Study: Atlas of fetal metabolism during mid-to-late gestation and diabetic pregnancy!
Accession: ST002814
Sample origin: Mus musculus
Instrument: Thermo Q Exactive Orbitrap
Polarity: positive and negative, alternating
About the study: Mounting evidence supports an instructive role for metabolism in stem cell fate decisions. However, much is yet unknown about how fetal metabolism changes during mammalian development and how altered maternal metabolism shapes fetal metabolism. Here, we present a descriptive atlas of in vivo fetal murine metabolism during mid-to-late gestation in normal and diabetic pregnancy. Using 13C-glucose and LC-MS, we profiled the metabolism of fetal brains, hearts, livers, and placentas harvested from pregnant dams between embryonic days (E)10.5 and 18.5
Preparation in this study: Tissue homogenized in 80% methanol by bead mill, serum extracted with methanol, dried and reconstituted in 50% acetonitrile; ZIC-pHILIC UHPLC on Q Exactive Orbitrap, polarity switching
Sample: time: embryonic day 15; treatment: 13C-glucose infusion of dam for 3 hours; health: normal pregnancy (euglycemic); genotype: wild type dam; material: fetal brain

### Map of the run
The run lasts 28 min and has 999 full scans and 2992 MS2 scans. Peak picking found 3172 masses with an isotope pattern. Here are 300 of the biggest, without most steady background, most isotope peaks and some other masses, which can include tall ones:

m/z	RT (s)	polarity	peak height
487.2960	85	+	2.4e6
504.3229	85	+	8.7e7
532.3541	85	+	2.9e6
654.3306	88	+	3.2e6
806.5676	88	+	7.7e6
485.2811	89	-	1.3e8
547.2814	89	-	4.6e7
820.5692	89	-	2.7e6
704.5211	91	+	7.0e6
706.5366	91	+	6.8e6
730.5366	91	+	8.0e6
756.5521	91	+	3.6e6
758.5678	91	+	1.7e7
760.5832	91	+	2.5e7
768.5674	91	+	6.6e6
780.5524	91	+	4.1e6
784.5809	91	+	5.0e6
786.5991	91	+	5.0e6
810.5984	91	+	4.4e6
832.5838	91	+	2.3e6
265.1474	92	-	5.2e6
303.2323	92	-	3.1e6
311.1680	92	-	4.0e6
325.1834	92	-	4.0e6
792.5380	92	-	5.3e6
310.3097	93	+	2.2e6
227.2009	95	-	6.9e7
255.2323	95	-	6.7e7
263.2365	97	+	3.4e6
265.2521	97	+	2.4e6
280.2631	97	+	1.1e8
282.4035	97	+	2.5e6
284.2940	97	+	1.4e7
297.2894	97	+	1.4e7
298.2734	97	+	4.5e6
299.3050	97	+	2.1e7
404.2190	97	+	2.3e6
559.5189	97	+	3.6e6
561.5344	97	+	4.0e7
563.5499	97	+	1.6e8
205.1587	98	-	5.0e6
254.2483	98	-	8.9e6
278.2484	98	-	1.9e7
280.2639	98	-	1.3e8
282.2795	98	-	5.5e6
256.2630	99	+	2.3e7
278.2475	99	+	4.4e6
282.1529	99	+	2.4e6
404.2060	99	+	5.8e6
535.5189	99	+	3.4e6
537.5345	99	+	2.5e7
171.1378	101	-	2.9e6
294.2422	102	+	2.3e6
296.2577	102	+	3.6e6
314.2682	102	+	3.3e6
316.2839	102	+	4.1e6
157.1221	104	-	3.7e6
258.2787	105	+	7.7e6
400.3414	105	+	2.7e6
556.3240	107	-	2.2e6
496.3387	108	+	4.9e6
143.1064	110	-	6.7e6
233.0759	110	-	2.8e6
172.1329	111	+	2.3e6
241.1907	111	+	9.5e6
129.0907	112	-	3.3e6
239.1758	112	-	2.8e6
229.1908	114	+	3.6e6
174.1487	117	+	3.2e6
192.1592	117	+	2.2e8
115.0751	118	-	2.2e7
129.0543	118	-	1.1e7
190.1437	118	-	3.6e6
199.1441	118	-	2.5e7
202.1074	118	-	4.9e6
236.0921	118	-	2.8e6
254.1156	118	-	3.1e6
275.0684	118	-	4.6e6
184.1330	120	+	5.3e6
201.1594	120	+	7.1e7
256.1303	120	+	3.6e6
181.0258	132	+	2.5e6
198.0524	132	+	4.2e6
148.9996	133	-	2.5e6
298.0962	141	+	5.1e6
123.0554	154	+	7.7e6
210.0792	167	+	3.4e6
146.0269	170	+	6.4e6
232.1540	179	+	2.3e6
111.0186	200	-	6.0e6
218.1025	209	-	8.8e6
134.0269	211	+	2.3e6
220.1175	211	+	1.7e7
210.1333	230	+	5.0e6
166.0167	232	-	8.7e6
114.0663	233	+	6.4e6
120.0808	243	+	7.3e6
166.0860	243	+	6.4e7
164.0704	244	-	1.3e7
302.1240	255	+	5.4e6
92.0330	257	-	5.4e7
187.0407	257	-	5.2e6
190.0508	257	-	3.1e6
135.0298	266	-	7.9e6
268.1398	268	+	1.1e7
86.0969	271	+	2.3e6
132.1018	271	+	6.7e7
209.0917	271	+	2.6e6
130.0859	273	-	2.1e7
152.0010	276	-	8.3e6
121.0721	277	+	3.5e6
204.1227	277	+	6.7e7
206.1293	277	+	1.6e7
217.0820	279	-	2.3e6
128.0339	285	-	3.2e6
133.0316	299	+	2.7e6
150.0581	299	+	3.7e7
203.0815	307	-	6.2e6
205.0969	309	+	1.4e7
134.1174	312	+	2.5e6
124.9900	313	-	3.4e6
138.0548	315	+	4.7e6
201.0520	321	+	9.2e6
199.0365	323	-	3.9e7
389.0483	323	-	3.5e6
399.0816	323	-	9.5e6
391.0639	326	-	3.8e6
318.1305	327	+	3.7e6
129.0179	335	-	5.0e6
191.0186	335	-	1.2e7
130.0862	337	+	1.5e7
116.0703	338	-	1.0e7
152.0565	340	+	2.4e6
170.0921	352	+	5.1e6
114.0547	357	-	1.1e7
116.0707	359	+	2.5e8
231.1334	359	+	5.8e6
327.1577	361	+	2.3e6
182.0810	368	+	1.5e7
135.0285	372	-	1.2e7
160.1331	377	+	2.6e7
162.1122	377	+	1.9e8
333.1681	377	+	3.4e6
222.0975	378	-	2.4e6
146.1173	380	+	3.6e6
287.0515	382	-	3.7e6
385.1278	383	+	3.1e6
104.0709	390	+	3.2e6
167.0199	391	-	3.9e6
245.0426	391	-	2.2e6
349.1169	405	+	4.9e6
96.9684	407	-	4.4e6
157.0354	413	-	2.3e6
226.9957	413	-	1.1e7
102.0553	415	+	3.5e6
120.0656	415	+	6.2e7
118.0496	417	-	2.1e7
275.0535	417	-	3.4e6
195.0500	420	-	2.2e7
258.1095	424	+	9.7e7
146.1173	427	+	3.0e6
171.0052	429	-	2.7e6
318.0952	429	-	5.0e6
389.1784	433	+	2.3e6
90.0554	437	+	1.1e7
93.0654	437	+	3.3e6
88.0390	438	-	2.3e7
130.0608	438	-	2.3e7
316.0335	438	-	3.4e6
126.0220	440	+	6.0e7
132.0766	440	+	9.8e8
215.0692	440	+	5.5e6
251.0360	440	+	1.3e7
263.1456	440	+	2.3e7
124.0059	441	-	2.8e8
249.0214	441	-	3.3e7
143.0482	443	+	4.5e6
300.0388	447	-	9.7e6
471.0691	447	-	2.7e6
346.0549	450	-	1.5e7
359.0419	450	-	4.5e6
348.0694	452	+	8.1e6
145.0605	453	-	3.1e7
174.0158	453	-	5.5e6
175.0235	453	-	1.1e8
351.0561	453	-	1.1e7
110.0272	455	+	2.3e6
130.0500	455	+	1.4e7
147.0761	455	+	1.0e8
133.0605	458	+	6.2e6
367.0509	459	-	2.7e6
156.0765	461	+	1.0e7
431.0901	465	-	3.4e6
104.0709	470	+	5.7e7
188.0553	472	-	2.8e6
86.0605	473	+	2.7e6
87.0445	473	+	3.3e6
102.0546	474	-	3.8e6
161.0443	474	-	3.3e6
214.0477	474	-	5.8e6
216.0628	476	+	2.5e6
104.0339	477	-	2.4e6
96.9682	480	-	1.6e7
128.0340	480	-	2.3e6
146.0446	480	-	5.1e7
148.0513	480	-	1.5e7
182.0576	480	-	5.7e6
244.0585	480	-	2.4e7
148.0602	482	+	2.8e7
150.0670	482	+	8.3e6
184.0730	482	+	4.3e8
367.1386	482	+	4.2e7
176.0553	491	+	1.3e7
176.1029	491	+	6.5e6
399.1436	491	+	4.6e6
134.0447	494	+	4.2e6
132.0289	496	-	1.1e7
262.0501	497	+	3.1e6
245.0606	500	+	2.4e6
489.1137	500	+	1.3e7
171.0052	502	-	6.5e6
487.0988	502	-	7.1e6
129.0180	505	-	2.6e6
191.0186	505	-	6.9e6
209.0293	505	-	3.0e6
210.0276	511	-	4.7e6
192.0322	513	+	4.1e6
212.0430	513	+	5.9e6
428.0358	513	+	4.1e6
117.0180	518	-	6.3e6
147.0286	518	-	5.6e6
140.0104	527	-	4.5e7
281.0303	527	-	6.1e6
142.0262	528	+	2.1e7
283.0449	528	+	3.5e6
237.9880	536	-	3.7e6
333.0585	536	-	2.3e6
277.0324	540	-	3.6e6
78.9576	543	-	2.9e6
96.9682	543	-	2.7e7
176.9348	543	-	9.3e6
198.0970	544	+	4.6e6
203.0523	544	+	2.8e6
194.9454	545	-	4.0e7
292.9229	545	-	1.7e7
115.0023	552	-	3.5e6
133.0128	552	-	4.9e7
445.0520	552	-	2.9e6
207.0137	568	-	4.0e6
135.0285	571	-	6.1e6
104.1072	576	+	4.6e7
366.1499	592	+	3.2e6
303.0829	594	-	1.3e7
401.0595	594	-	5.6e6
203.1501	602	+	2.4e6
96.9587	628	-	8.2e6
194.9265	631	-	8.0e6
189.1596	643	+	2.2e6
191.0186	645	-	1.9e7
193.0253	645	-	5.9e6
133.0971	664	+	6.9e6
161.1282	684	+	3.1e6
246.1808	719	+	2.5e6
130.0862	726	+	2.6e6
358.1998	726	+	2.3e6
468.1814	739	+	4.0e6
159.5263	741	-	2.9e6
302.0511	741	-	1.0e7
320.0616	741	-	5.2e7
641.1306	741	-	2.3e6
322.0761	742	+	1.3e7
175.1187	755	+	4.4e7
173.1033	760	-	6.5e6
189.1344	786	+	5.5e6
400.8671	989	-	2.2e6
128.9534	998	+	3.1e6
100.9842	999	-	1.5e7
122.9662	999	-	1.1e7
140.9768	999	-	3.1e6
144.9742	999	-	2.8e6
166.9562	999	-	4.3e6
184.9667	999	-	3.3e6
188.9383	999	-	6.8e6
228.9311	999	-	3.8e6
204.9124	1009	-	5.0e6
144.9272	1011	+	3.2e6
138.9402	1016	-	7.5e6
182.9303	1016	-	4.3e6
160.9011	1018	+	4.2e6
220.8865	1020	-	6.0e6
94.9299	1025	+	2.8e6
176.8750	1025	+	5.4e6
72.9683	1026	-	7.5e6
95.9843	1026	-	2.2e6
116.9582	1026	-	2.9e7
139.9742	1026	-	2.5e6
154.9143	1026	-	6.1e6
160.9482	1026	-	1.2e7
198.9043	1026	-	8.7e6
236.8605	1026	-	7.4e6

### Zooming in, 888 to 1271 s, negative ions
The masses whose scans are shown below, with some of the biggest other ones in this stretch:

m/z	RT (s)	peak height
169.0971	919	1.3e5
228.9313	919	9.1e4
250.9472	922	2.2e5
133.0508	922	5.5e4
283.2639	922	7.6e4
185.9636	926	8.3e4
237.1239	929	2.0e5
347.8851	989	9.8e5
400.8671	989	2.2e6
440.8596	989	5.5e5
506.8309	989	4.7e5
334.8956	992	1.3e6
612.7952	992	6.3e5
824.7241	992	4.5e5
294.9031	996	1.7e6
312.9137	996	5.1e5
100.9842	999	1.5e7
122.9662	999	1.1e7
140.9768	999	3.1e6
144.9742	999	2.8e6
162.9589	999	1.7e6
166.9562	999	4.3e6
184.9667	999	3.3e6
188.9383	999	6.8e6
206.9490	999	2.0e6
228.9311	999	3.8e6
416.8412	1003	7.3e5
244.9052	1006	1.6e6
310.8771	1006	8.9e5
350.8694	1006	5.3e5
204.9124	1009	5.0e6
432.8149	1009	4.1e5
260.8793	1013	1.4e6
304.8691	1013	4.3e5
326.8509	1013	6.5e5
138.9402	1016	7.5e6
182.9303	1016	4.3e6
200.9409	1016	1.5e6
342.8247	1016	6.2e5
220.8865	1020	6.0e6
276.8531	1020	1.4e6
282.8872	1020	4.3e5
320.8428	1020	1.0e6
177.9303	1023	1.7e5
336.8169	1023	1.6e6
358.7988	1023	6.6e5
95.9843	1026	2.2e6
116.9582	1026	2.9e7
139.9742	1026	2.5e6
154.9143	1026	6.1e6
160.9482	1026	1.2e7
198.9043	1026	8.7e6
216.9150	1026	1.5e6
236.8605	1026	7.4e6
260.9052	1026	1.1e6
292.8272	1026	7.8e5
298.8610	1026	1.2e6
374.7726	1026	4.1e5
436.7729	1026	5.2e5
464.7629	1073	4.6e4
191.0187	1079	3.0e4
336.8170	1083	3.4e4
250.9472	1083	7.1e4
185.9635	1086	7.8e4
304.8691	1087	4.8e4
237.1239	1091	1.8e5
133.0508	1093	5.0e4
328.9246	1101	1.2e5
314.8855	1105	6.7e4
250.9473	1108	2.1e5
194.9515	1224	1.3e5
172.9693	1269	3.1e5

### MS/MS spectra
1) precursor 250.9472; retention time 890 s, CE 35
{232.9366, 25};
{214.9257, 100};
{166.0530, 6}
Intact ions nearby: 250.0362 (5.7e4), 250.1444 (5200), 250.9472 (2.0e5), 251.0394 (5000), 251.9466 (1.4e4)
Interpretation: Likely inorganic or metal-containing ion. (p = 0.80)

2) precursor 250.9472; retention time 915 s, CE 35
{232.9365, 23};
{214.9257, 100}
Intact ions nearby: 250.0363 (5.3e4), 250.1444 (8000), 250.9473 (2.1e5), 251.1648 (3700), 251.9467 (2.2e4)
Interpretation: Likely inorganic or metal-containing ion. (p = 0.80)

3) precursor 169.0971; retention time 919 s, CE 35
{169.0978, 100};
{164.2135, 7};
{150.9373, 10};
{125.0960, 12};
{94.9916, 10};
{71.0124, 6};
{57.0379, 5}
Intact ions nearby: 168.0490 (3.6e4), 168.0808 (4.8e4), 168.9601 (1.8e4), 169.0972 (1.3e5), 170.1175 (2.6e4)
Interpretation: Best ion formula, uncertain: C8H13N2O2-. A better scan would help confirm this.

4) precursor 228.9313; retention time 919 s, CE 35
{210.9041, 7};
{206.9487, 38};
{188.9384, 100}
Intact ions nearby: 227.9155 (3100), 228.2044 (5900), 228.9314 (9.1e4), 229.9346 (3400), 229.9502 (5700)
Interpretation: Likely inorganic or metal-containing ion. (p = 0.80)

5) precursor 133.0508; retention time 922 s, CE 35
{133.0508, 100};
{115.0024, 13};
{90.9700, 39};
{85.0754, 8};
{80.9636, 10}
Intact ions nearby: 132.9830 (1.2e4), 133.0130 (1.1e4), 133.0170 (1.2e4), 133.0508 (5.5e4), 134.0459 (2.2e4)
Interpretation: Best ion formula, uncertain: C5H9O4-.

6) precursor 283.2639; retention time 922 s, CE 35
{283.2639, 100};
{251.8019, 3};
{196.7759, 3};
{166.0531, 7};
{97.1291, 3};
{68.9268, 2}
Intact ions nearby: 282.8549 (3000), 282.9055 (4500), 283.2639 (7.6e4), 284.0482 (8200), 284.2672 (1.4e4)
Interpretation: Ion formula C18H35O2-; adduct and structure open.

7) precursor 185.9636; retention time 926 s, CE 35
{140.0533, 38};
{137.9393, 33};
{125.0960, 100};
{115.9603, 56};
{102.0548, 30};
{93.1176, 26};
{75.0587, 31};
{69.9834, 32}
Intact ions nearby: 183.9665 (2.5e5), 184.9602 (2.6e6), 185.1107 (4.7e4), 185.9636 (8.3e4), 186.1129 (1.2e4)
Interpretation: Likely inorganic or metal-containing ion. A better scan would help confirm this. (p = 0.78)

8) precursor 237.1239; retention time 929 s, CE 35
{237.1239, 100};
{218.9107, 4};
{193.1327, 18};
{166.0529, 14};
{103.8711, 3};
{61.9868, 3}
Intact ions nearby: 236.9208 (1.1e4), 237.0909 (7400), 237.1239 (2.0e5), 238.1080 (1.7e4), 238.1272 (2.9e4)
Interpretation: Best ion formula, uncertain: C12H17N2O3-. A better scan would help confirm this.

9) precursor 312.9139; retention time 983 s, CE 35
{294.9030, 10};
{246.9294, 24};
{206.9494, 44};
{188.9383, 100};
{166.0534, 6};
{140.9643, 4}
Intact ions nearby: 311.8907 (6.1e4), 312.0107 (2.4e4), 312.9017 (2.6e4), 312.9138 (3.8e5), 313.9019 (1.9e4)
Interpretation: Likely inorganic or metal-containing ion. (p = 0.80)

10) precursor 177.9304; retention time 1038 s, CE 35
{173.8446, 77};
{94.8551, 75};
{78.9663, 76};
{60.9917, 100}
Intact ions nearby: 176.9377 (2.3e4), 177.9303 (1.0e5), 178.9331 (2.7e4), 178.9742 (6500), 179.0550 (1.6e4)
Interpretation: Likely inorganic or metal-containing ion. (p = 0.65)

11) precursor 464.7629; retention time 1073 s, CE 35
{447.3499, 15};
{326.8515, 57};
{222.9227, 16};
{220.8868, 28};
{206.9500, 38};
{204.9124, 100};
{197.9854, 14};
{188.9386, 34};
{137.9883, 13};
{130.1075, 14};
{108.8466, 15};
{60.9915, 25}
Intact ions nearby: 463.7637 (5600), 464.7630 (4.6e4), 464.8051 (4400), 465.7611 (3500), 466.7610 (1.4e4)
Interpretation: Likely inorganic or metal-containing ion. (p = 0.80)

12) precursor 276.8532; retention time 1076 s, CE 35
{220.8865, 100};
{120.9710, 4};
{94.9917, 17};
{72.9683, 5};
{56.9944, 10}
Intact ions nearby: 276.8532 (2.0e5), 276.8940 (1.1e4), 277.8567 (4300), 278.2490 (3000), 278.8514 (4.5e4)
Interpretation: Likely inorganic or metal-containing ion. (p = 0.80)

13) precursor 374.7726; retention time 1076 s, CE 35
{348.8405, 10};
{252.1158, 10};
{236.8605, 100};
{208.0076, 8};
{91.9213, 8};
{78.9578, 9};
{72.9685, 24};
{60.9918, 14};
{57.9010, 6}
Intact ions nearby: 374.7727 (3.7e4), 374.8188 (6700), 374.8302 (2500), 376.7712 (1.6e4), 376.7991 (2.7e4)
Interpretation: Likely inorganic or metal-containing ion. (p = 0.80)

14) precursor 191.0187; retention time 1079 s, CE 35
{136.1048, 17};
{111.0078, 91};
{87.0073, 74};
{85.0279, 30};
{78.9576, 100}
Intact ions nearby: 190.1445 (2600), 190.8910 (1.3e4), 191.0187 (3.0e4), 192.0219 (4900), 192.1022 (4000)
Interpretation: Ion formula C6H7O7-; adduct and structure open.

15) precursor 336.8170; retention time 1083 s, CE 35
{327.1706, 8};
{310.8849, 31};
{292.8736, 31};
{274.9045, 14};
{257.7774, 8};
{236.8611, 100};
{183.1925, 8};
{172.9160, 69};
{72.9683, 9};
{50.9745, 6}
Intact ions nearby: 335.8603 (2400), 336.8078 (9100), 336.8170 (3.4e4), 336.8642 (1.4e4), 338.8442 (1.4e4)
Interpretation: Likely inorganic or metal-containing ion. (p = 0.80)

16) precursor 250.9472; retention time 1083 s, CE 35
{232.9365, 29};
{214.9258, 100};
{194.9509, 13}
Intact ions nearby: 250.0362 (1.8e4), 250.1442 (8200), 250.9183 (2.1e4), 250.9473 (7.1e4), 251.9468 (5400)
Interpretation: Likely inorganic or metal-containing ion. (p = 0.80)

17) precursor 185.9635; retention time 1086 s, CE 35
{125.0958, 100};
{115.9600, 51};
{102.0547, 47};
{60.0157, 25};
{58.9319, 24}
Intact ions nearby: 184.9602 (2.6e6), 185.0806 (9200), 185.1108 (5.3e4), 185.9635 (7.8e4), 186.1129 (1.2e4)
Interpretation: Likely inorganic or metal-containing ion. A better scan would help confirm this. (p = 0.78)

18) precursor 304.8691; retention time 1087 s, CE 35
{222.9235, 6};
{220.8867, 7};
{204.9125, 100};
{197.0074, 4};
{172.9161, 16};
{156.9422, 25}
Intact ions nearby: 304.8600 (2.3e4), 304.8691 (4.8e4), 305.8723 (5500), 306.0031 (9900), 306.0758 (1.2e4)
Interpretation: Likely inorganic or metal-containing ion. (p = 0.80)

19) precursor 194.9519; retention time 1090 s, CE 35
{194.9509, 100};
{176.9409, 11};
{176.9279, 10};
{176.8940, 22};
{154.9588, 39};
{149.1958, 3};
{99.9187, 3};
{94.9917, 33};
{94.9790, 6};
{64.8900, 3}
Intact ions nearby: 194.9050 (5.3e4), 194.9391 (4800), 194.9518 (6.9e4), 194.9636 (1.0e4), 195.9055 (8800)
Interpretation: Likely inorganic or metal-containing ion. (p = 0.80) The spectrum may be mixed.

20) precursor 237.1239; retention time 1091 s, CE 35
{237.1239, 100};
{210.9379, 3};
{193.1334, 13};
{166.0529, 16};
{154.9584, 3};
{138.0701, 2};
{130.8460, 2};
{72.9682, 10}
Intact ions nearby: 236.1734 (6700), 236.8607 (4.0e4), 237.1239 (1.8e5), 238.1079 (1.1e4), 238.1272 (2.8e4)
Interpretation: Best ion formula, uncertain: C12H17N2O3-. A better scan would help confirm this.

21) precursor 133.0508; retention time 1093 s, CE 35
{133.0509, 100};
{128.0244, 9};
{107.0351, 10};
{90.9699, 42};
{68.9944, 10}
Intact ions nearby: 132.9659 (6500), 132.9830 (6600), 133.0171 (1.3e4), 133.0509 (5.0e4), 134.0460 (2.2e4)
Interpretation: Best ion formula, uncertain: C5H9O4-.

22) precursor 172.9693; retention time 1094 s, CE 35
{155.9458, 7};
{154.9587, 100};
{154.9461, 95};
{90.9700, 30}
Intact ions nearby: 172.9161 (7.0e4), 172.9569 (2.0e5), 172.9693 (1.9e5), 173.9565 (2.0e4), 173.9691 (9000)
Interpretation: Likely inorganic or metal-containing ion. (p = 0.80) The spectrum may be mixed.

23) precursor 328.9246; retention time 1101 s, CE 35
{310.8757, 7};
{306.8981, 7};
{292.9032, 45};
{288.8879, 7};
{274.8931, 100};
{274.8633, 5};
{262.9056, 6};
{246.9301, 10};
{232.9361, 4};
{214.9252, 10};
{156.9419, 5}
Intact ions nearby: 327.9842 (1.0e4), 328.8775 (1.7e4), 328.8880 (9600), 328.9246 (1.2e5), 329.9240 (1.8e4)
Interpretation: Likely inorganic or metal-containing ion. (p = 0.80)

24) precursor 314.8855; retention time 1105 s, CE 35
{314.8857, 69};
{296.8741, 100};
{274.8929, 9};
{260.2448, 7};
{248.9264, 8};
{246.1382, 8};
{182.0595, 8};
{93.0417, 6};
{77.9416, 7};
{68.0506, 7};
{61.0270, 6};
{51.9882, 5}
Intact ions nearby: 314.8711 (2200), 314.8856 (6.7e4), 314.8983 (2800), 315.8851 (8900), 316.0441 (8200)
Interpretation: Likely inorganic or metal-containing ion. A better scan would help confirm this. (p = 0.78)

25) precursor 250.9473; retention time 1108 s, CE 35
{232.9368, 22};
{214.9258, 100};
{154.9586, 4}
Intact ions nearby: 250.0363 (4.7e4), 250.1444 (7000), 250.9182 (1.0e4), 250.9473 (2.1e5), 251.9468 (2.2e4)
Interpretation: Likely inorganic or metal-containing ion. (p = 0.80)

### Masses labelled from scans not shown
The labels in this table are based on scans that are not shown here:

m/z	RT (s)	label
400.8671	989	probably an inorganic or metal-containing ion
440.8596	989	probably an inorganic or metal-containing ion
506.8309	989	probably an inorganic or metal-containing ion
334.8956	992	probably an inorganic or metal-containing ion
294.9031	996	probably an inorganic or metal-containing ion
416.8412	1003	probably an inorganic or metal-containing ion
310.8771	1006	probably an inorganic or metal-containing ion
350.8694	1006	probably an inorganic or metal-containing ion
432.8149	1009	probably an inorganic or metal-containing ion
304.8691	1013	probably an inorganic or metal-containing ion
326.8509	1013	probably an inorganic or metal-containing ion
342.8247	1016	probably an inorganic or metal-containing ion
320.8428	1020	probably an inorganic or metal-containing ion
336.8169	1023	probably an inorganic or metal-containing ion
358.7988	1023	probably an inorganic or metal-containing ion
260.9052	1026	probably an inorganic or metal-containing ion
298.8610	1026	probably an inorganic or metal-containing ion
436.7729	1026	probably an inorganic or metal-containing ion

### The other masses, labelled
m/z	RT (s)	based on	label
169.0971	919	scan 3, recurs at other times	tentatively C8H13N2O2- (perhaps background, or a peak's tail)
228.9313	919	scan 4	probably an inorganic or metal-containing ion
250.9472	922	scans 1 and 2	probably an inorganic or metal-containing ion
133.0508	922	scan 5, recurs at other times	tentatively C5H9O4- (perhaps background, or a peak's tail)
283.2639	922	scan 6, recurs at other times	probably C18H35O2- (perhaps background, or a peak's tail)
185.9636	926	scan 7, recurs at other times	probably an inorganic or metal-containing ion (perhaps background, or a peak's tail)
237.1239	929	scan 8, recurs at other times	tentatively C12H17N2O3- (perhaps background, or a peak's tail)
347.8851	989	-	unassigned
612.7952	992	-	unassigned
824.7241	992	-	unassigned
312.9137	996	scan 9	probably an inorganic or metal-containing ion
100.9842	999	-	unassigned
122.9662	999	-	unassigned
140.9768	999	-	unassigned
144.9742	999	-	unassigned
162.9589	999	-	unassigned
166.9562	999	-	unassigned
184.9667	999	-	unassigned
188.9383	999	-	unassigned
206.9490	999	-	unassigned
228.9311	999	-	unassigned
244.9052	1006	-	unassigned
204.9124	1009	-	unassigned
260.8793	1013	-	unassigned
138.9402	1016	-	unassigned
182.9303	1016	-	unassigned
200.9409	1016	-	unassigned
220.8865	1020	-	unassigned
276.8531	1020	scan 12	probably an inorganic or metal-containing ion
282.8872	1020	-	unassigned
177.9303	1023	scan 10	probably an inorganic or metal-containing ion
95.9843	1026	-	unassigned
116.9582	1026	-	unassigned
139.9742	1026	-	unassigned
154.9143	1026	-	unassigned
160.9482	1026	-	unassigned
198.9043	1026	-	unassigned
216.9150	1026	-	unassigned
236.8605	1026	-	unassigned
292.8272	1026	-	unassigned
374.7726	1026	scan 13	probably an inorganic or metal-containing ion
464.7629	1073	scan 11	probably an inorganic or metal-containing ion
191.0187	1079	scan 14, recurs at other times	probably C6H7O7- (perhaps background, or a peak's tail)
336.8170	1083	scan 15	probably an inorganic or metal-containing ion
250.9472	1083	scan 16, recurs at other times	probably an inorganic or metal-containing ion (perhaps background, or a peak's tail)
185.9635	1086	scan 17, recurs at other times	probably an inorganic or metal-containing ion (perhaps background, or a peak's tail)
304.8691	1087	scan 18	probably an inorganic or metal-containing ion
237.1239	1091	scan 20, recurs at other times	tentatively C12H17N2O3- (perhaps background, or a peak's tail)
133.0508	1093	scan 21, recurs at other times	tentatively C5H9O4- (perhaps background, or a peak's tail)
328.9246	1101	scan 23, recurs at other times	probably an inorganic or metal-containing ion (perhaps background, or a peak's tail)
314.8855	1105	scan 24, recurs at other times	probably an inorganic or metal-containing ion (perhaps background, or a peak's tail)
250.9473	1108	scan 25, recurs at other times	probably an inorganic or metal-containing ion (perhaps background, or a peak's tail)
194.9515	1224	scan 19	probably an inorganic or metal-containing ion
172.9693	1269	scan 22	probably an inorganic or metal-containing ion